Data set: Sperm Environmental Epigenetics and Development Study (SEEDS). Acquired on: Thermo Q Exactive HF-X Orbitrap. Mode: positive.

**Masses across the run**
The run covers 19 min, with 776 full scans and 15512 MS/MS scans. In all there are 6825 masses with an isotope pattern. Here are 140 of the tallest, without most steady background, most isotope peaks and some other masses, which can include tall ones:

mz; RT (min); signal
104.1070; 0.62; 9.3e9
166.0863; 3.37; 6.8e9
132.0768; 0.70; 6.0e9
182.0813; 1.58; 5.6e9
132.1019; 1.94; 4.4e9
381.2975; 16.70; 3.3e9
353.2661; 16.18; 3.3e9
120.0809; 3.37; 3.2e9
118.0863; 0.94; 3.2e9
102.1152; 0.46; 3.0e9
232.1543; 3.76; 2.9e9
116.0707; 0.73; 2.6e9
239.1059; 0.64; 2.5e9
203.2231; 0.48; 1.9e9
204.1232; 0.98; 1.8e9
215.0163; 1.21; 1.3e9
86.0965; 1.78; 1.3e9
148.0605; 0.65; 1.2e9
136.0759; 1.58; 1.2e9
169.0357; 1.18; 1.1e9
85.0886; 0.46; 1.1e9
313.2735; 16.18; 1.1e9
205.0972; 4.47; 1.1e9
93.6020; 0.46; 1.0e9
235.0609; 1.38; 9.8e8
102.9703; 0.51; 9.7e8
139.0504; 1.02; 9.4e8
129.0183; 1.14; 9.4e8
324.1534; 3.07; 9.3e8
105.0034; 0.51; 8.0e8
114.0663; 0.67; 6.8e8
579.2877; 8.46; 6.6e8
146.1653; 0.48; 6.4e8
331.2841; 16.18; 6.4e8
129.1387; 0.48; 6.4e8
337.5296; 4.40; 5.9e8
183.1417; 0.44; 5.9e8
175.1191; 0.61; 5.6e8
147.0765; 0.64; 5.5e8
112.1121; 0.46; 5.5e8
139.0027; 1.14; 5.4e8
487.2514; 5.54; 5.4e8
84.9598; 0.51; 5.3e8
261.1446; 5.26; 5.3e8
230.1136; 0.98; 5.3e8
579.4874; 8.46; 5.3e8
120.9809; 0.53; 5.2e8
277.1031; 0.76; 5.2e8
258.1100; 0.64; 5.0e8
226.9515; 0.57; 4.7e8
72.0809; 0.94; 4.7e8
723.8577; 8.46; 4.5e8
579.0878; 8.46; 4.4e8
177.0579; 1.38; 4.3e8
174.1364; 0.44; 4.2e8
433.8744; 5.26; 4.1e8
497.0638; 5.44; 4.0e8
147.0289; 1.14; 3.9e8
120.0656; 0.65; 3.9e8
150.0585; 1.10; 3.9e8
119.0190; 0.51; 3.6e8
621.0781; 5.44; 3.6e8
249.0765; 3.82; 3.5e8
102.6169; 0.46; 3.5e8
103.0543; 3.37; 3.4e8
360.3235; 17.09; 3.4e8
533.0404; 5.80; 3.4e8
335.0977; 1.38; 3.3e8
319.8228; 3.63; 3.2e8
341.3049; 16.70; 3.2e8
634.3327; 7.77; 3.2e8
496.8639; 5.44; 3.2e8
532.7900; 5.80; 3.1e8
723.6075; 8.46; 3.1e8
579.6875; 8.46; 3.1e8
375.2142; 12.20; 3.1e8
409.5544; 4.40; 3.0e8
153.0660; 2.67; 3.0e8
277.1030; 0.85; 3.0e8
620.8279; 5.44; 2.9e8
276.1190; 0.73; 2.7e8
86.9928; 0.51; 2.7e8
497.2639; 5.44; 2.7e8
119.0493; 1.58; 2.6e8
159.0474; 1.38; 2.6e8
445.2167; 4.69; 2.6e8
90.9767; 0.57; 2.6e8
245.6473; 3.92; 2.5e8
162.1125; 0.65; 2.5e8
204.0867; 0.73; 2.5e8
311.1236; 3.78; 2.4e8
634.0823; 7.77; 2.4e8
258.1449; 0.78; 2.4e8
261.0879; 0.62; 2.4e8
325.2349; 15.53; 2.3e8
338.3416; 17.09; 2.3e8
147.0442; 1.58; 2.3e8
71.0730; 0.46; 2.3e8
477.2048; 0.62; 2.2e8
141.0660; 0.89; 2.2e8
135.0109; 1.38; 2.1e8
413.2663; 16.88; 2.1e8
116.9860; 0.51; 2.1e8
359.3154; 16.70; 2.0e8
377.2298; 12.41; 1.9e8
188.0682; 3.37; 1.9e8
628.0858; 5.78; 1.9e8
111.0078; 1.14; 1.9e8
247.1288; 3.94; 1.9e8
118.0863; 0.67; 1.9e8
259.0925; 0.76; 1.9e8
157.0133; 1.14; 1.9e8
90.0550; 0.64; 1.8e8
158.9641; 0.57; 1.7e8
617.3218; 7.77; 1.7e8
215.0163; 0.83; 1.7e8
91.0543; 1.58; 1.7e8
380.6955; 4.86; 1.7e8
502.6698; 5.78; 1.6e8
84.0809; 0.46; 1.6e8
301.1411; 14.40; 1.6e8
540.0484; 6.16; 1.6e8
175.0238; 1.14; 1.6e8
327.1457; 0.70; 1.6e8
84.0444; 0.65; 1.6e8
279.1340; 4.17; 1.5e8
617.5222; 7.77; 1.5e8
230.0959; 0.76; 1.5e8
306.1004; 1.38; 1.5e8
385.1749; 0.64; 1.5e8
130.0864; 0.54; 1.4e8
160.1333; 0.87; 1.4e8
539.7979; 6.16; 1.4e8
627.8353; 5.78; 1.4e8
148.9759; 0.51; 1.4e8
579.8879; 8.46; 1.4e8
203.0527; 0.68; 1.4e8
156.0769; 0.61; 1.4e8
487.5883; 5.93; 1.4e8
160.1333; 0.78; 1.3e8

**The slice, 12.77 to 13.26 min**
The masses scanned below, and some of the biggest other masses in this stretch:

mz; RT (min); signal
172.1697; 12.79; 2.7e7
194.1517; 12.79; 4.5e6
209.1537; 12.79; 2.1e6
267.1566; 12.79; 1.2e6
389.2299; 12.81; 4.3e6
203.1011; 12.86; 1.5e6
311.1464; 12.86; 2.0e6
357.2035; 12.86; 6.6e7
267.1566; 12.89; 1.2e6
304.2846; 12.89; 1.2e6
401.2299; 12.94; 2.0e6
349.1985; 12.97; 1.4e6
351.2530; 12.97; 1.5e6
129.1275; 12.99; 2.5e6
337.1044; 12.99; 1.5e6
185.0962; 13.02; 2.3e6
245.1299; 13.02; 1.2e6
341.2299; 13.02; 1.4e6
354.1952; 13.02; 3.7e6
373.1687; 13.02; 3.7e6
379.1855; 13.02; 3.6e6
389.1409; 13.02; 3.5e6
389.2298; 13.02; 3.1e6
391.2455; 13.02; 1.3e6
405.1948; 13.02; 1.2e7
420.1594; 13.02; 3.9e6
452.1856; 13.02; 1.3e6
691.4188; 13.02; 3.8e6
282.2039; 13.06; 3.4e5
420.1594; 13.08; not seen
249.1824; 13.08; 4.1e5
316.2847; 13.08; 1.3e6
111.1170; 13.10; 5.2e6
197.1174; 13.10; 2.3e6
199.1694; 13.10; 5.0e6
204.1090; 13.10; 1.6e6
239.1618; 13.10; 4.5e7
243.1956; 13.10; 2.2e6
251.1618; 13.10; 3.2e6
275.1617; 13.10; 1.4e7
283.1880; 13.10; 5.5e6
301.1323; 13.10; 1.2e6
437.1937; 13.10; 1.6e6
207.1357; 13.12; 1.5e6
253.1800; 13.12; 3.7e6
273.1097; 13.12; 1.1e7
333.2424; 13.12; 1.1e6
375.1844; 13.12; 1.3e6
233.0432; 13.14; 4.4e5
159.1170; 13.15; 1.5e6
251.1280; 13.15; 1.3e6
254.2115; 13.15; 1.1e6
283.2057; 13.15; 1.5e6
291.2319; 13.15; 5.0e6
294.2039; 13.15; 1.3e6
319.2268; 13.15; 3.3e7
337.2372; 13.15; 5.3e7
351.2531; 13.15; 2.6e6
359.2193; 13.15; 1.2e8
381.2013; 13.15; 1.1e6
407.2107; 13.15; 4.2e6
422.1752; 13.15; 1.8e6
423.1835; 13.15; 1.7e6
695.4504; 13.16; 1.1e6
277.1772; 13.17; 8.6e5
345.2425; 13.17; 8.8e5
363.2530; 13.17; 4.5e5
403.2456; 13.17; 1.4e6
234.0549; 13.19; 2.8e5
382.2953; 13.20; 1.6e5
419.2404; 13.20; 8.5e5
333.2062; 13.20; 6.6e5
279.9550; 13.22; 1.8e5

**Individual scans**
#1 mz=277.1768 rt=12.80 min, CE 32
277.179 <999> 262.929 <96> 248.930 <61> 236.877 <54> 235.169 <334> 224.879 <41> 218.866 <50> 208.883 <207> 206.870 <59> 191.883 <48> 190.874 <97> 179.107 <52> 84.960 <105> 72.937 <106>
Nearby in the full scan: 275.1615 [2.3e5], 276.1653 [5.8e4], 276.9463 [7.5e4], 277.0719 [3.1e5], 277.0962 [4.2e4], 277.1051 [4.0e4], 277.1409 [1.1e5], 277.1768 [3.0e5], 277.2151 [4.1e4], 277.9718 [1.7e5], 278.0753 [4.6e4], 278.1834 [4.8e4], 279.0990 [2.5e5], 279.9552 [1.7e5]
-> Likely inorganic or metal-containing ion. The spectrum may be mixed.

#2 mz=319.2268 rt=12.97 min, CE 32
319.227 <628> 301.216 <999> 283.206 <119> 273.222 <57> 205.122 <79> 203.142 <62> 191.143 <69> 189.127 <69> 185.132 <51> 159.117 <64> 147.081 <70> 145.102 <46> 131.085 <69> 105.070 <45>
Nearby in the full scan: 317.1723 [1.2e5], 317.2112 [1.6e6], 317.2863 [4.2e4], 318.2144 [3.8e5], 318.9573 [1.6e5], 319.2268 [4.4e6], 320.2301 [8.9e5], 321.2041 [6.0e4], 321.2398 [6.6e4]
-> Ion formula C20H31O3+; adduct and structure open.
Annotated peaks:
319.227 = C20H31O3+ (precursor)
301.216 = C20H29O2+
283.206 = C20H27O+
273.222 = C19H29O+
205.122 = C13H17O2+
203.142 = C14H19O+
191.143 = C13H19O+
189.127 = C13H17O+
185.132 = C14H17+
159.117 = C12H15+
147.081 = C10H11O+
145.102 = C11H13+
131.085 = C10H11+
105.070 = C8H9+

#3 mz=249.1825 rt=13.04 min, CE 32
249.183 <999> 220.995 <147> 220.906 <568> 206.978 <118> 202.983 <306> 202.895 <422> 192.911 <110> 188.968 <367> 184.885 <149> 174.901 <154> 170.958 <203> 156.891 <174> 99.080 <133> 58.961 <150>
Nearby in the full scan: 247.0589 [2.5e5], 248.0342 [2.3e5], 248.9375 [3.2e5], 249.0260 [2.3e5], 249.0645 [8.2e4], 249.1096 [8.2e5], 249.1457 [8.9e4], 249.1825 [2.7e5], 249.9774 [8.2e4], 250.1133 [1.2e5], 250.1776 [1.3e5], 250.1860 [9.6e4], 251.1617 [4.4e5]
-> Likely inorganic or metal-containing ion. The spectrum may be mixed.

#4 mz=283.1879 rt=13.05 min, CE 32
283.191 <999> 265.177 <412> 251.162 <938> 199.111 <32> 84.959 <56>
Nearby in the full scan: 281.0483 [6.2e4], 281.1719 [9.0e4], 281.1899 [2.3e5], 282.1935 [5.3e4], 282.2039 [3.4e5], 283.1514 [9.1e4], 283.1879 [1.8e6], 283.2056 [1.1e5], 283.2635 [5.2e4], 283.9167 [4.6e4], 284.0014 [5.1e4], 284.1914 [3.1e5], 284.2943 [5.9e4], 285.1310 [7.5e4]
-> Neutral losses: H2O to 265.177, CH4O to 251.162. No formula scored well. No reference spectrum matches.

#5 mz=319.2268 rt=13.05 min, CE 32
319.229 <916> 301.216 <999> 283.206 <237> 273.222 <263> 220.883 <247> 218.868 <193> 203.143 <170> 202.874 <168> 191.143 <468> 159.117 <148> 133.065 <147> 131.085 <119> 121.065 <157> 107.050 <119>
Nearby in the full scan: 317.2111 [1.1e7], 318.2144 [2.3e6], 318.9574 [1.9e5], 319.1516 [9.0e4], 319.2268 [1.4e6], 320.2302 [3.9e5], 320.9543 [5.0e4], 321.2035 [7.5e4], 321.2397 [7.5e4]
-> Ion formula C20H31O3+; adduct and structure open.
Annotated peaks:
319.229 = C20H31O3+ (precursor)
301.216 = C20H29O2+
283.206 = C20H27O+
273.222 = C19H29O+
203.143 = C14H19O+
191.143 = C13H19O+
159.117 = C12H15+
133.065 = C9H9O+
131.085 = C10H11+
121.065 = C8H9O+
107.050 = C7H7O+

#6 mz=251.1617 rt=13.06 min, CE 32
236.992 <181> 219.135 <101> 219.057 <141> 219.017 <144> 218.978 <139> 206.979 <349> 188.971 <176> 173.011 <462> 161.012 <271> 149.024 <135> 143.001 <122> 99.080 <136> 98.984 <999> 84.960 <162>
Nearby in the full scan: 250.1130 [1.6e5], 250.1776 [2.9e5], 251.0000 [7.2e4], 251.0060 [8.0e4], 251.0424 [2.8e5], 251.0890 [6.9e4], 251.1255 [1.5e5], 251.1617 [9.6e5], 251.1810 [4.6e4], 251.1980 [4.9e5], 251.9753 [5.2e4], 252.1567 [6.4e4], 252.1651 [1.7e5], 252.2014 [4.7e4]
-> Fragments with one fitting formula: 99.080 C6H11O+. No formula scored well. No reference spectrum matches. The spectrum may be mixed.

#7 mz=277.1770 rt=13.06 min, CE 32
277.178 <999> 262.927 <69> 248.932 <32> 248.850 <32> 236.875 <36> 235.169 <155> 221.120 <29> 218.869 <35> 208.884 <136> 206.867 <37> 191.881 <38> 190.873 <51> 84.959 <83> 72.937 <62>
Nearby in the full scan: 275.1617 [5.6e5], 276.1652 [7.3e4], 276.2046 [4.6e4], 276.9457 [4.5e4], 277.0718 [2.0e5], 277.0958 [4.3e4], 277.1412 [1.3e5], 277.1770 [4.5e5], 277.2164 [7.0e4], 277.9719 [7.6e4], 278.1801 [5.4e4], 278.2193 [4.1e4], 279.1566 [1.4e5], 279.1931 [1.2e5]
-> Likely inorganic or metal-containing ion. The spectrum may be mixed.

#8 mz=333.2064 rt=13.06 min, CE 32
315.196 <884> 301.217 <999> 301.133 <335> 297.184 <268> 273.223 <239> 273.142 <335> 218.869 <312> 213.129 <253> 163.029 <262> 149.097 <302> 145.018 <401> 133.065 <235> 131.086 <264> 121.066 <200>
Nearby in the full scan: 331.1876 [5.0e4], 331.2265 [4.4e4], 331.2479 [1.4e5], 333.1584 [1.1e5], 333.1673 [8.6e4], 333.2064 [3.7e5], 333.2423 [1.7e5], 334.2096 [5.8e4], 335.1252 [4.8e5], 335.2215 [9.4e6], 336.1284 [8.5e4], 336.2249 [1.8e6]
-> Neutral losses: H2O to 315.196. Fragments with one fitting formula: 149.097 C10H13O+, 131.086 C10H11+. No formula scored well. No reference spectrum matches. The spectrum may be mixed.

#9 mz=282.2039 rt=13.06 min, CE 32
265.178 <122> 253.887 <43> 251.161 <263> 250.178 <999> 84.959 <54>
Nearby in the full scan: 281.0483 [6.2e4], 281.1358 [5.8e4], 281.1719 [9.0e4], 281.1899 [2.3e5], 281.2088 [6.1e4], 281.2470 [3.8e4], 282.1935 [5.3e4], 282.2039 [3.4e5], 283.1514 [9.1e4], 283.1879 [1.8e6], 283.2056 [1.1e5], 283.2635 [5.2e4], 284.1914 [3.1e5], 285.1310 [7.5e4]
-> Neutral losses: NH3 to 265.178, CH5N to 251.161, CH4O to 250.178. No formula scored well. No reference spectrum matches.

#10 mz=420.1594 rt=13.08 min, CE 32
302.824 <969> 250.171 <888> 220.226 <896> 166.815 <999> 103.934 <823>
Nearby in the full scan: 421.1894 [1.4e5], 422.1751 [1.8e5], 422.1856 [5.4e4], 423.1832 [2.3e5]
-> Reads as iron adduct ion (FeC18H35NO4Cl+). This scan alone may not settle the call.

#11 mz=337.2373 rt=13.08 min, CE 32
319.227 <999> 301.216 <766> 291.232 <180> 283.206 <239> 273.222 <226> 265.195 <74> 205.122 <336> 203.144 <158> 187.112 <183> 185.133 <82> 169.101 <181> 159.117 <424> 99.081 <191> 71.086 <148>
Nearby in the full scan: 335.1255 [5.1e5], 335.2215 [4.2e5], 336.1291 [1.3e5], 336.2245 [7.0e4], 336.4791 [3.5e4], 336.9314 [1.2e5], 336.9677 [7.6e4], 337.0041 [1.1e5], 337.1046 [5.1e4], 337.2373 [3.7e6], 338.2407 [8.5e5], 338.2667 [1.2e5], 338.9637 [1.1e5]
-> Ion formula C20H33O4+; adduct and structure open.
Annotated peaks:
319.227 = C20H31O3+
301.216 = C20H29O2+
291.232 = C19H31O2+
283.206 = C20H27O+
273.222 = C19H29O+
265.195 = C20H25+
205.122 = C13H17O2+
203.144 = C14H19O+
185.133 = C14H17+
169.101 = C13H13+
159.117 = C12H15+
99.081 = C6H11O+
71.086 = C5H11+

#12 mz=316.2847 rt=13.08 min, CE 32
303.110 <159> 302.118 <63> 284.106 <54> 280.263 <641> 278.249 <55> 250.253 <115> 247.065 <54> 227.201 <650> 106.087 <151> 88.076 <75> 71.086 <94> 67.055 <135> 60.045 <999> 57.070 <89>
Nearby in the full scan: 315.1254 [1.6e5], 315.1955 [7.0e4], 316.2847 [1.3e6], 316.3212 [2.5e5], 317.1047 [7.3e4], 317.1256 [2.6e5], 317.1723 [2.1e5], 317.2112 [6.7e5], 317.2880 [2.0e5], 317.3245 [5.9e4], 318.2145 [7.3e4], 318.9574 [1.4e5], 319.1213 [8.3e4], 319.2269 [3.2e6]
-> C18H38NO3+; most likely C18H37NO3 as [M+H]+. No structure assigned.
Annotated peaks:
280.263 = C18H34NO+
250.253 = C17H32N+
227.201 = C14H27O2+
106.087 = C4H12NO2+
88.076 = C4H10NO+
71.086 = C5H11+
67.055 = C5H7+
60.045 = C2H6NO+
57.070 = C4H9+

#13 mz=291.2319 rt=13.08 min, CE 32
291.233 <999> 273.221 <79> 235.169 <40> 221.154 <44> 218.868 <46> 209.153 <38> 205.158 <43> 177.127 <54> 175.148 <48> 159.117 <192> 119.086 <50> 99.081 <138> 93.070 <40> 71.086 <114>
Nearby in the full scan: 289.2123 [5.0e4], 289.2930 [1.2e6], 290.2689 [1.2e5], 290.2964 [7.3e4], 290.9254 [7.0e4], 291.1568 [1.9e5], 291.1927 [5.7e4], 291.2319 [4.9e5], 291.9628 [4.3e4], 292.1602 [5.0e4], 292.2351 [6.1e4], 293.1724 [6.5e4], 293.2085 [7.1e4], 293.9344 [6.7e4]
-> Appears at about the same time as scan 11, whose fragments include this mass, so it may be a piece broken off in the ion source. From this scan alone: Ion formula C19H31O2+; adduct and structure open.
Annotated peaks:
291.233 = C19H31O2+ (precursor)
273.221 = C19H29O+
235.169 = C15H23O2+
221.154 = C14H21O2+
209.153 = C13H21O2+
205.158 = C14H21O+
177.127 = C12H17O+
175.148 = C13H19+
159.117 = C12H15+
119.086 = C9H11+
99.081 = C6H11O+
93.070 = C7H9+
71.086 = C5H11+

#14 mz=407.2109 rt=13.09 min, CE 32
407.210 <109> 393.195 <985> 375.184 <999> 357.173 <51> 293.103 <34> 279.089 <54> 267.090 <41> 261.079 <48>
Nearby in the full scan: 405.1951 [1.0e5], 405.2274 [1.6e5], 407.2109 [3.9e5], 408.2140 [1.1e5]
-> Likely metal adduct ion.

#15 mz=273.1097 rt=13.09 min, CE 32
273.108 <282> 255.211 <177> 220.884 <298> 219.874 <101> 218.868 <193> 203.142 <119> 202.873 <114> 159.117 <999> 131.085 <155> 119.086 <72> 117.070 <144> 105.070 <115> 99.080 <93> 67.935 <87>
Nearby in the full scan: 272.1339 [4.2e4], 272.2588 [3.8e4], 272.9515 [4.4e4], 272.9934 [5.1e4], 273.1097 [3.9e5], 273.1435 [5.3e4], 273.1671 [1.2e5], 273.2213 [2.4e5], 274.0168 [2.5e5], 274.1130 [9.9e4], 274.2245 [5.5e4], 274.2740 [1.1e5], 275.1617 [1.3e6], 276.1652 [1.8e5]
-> Tentatively Dipropyl phthalate, CCCOC(=O)c1ccccc1C(=O)OCCC or a related isomer (C14H18O4, [M+Na]+). Likely class: Benzene and substituted derivatives. This ion alone may not settle the call. The spectrum may be mixed.
Annotated peaks:
273.108 = C14H18NaO4+ (precursor)
159.117 = C12H15+
131.085 = C10H11+
119.086 = C9H11+
117.070 = C9H9+
105.070 = C8H9+
99.080 = C6H11O+

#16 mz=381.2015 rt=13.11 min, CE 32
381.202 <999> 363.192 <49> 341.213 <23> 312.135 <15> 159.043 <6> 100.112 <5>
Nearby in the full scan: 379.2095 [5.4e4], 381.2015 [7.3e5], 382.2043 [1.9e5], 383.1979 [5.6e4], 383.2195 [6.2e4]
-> Comes out with scan 11, and together they fit one molecule, C20H32O4, as [M+H]+ there and [M+2Na-H]+ here. Without that clue: Neutral losses: H2O to 363.192. Fragments with one fitting formula: 100.112 C6H14N+. No formula scored well. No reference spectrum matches.

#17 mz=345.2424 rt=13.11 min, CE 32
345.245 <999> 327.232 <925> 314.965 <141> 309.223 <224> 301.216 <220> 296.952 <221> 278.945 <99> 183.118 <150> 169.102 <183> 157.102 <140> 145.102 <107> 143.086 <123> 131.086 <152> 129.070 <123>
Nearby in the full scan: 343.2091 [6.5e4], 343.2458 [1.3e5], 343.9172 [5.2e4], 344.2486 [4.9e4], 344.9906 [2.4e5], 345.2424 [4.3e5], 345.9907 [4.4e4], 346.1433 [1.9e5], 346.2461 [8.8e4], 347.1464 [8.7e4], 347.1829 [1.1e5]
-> Neutral losses: H2O to 327.232. Formula candidates: C22H33O3+ 0.96. Under C22H33O3+: assigned product ions: 327.232 C22H31O2+, 301.216 C20H29O2+, 183.118 C14H15+, 169.102 C13H13+, 157.102 C12H13+, 145.102 C11H13+, 143.086 C11H11+, 131.086 C10H11+, 129.070 C10H9+. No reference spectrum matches.

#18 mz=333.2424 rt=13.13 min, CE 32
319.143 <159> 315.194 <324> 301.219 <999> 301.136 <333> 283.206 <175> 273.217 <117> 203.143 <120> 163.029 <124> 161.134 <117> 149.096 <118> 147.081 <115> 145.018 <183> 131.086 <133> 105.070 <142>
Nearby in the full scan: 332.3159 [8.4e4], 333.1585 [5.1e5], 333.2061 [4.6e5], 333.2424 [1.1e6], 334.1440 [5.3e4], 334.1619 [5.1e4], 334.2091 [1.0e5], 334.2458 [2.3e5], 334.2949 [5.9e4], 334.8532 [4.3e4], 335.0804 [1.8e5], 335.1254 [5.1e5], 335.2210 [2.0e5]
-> Ion formula probably C21H33O3+. This scan alone may not settle the call. Some main peaks are unassigned, so the spectrum may be mixed.

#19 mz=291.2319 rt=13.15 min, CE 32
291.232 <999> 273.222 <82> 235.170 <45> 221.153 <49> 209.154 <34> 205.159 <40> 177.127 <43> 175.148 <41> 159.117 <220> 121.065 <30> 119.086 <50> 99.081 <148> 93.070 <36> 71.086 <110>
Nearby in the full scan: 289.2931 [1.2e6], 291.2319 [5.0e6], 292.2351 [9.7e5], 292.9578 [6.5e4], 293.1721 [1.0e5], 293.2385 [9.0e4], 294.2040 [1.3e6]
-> Elutes with scan 11, which has this ion among its fragments, so it may be a piece broken off in the ion source. From this scan alone: Ion formula C19H31O2+; adduct and structure open.
Annotated peaks:
291.232 = C19H31O2+ (precursor)
273.222 = C19H29O+
235.170 = C15H23O2+
221.153 = C14H21O2+
209.154 = C13H21O2+
205.159 = C14H21O+
177.127 = C12H17O+
175.148 = C13H19+
159.117 = C12H15+
121.065 = C8H9O+
119.086 = C9H11+
99.081 = C6H11O+
93.070 = C7H9+
71.086 = C5H11+

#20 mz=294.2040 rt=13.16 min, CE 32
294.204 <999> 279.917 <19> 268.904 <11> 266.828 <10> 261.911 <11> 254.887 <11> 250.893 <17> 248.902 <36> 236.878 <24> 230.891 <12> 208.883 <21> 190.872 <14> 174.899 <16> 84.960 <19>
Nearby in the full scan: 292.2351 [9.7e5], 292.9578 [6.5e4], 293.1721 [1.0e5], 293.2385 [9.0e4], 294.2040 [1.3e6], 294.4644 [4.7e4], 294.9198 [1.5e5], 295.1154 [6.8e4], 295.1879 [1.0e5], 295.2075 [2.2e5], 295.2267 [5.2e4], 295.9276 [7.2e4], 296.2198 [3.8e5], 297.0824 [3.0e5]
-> Likely inorganic or metal-containing ion.

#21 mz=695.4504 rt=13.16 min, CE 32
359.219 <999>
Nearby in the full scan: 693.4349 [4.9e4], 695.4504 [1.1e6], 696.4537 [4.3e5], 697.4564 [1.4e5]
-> Ion formula probably C40H64NaO8+. This scan alone may not settle the call.
Annotated peaks:
359.219 = C20H32NaO4+

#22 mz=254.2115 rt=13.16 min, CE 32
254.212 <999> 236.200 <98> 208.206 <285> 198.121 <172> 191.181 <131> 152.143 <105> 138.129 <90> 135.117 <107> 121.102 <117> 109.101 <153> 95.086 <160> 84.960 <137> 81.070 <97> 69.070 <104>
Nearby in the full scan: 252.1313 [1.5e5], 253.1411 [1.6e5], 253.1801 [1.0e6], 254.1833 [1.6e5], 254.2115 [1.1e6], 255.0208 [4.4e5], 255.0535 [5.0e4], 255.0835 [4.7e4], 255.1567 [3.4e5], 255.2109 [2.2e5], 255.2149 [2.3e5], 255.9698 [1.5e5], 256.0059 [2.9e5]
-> Ion formula probably C15H28NO2+.
Annotated peaks:
254.212 = C15H28NO2+ (precursor)
236.200 = C15H26NO+
208.206 = C14H26N+
191.181 = C14H23+
152.143 = C10H18N+
138.129 = C9H16N+
135.117 = C10H15+
121.102 = C9H13+
109.101 = C8H13+
95.086 = C7H11+
81.070 = C6H9+
69.070 = C5H9+

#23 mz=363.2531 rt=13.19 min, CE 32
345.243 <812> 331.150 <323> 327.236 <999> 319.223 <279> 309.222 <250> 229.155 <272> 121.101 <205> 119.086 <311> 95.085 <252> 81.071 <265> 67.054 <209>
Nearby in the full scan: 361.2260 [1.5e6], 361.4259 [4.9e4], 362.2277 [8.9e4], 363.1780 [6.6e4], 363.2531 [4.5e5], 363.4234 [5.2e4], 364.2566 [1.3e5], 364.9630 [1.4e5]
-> Ion formula C22H35O4+; adduct and structure open.
Annotated peaks:
345.243 = C22H33O3+
309.222 = C22H29O+
121.101 = C9H13+
119.086 = C9H11+
95.085 = C7H11+
81.071 = C6H9+
67.054 = C5H7+
Ranked candidates for C22H34O4 [M+H]+:
CC12CCC(O)CC1=CCC1C2CCC2(C)C1CCC2(O)CCC(=O)O, p=0.17
3,17,20-trihydroxy-4-methylpregn-8-en-7-one, CC1C(O)CCC2(C)C3=C(C(=O)CC12)C1CCC(O)(C(C)O)C1(C)CC3, p=0.03
something else, p=0.80

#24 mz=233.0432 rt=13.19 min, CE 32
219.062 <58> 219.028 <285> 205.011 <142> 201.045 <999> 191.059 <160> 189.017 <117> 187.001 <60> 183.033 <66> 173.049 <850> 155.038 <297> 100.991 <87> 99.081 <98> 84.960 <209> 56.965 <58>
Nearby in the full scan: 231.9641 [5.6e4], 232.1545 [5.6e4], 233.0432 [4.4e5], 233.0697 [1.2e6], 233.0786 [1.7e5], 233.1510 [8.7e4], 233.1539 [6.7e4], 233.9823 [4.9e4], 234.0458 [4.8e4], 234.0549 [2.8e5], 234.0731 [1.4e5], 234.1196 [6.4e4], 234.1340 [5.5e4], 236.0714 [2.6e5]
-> No formula scored well. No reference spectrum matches. The spectrum may be mixed.

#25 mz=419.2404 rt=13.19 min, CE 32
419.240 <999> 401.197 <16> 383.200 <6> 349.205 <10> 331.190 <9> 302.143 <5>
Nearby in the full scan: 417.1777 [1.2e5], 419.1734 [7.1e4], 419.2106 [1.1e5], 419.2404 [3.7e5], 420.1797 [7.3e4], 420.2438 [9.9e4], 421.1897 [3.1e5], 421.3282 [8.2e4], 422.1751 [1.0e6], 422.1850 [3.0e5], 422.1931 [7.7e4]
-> Ion formula probably C22H36NaO6+. This ion alone may not settle the call.

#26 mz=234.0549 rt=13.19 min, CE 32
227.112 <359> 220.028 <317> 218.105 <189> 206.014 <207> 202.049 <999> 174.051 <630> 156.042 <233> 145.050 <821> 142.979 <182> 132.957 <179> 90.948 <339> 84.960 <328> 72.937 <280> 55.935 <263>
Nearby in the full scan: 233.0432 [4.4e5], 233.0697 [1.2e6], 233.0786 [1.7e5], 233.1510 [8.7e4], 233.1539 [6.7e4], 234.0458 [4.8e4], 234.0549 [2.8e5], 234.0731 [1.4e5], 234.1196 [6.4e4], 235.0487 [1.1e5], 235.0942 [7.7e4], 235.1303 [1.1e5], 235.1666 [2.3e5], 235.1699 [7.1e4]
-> No formula scored well. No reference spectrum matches. The spectrum may be mixed.

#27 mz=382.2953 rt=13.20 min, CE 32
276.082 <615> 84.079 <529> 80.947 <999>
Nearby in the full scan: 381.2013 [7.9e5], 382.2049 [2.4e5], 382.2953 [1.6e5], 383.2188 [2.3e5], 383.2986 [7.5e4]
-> Ion formula C22H40NO4+; adduct and structure open. This scan alone may not settle the call. The spectrum may be mixed.

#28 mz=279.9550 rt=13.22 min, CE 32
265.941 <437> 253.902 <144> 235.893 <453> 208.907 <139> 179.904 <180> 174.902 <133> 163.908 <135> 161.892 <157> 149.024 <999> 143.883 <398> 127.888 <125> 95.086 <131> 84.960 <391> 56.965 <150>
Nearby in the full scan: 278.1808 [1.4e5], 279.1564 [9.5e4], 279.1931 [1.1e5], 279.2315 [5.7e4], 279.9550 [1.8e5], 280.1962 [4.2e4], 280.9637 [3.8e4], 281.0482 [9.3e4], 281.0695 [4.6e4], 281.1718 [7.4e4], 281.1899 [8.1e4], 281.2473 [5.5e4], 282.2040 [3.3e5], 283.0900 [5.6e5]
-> Likely inorganic or metal-containing ion.

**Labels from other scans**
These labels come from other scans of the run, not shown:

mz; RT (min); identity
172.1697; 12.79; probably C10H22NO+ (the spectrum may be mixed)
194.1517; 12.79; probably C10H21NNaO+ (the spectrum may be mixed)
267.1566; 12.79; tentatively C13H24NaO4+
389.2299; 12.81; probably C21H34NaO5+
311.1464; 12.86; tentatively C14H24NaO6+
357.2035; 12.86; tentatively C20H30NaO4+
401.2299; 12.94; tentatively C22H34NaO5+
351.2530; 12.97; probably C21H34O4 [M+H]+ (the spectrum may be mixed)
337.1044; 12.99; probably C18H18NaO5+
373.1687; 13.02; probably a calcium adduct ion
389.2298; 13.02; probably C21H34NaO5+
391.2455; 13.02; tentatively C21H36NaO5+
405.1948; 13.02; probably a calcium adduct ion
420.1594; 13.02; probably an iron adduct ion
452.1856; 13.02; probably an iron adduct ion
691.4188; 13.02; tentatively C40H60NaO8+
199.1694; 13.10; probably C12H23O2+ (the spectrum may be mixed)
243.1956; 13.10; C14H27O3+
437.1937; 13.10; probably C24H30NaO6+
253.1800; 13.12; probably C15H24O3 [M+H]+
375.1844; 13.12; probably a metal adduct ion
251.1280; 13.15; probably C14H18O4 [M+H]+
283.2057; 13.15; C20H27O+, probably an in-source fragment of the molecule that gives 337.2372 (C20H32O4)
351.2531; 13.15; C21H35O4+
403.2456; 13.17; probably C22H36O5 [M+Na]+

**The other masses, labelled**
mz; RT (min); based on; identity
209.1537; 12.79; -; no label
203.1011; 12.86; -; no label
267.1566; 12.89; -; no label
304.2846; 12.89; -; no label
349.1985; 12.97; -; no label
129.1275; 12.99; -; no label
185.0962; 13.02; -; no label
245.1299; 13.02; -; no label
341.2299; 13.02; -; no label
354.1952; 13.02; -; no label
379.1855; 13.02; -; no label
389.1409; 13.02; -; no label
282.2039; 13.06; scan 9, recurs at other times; no label (perhaps background, or a peak's tail)
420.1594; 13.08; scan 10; probably an iron adduct ion (not in the survey scan, so doubtful)
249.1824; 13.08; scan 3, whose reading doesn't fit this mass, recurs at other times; no label (perhaps background, or a peak's tail)
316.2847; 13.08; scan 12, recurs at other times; probably C18H37NO3 [M+H]+ (perhaps background, or a peak's tail)
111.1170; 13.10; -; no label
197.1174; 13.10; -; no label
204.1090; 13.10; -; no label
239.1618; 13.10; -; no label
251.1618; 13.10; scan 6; no label
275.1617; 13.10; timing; probably [M+Na]+ of the molecule that gives 253.1800 (C15H24O3)
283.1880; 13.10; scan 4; no label
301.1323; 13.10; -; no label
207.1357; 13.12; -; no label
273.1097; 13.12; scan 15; tentatively Dipropyl phthalate or an isomer, C14H18O4 [M+Na]+ (the spectrum may be mixed), usually a lab contaminant
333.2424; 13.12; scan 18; tentatively C21H33O3+ (the spectrum may be mixed)
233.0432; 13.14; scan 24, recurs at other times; no label (perhaps background, or a peak's tail)
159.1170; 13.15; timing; probably an in-source fragment of the molecule that gives 337.2372 (C20H32O4)
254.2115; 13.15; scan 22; tentatively C15H28NO2+
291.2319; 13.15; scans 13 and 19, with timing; C19H31O2+, probably an in-source fragment of the molecule that gives 337.2372 (C20H32O4)
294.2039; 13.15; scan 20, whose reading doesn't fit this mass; no label
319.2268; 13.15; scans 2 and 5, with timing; probably [M+H-H2O]+ of the molecule that gives 337.2372 (C20H32O4)
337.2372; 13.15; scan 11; C20H33O4+, which with 359.2193, 319.2268, 381.2013, 159.1170, 283.2057 and 291.2319 fits [M+H]+ of C20H32O4
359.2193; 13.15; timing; probably [M+Na]+ of the molecule that gives 337.2372 (C20H32O4)
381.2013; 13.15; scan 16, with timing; probably [M+2Na-H]+ of the molecule that gives 337.2372 (C20H32O4)
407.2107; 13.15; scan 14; probably a metal adduct ion
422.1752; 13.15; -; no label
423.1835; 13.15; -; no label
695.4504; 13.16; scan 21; tentatively C40H64NaO8+
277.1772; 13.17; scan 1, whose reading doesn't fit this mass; no label
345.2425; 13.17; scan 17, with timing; probably an in-source fragment of the molecule that gives 363.2530 (C22H35O4+)
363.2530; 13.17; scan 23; C22H35O4+
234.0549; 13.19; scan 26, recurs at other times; no label (perhaps background, or a peak's tail)
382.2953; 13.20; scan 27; probably C22H40NO4+ (the spectrum may be mixed)
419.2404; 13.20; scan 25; tentatively C22H36NaO6+
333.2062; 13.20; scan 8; no label
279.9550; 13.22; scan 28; probably an inorganic or metal-containing ion

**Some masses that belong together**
- At 13.12 min, 2 masses probably come from one molecule, C15H24O3: 253.1800 [M+H]+ and 275.1617 [M+Na]+.
- At 13.15 min, 7 masses probably come from one molecule, C20H32O4: 337.2372 [M+H]+, 359.2193 [M+Na]+, 319.2268 [M+H-H2O]+, 381.2013 [M+2Na-H]+, 159.1170 fragment, 283.2057 fragment and 291.2319 fragment.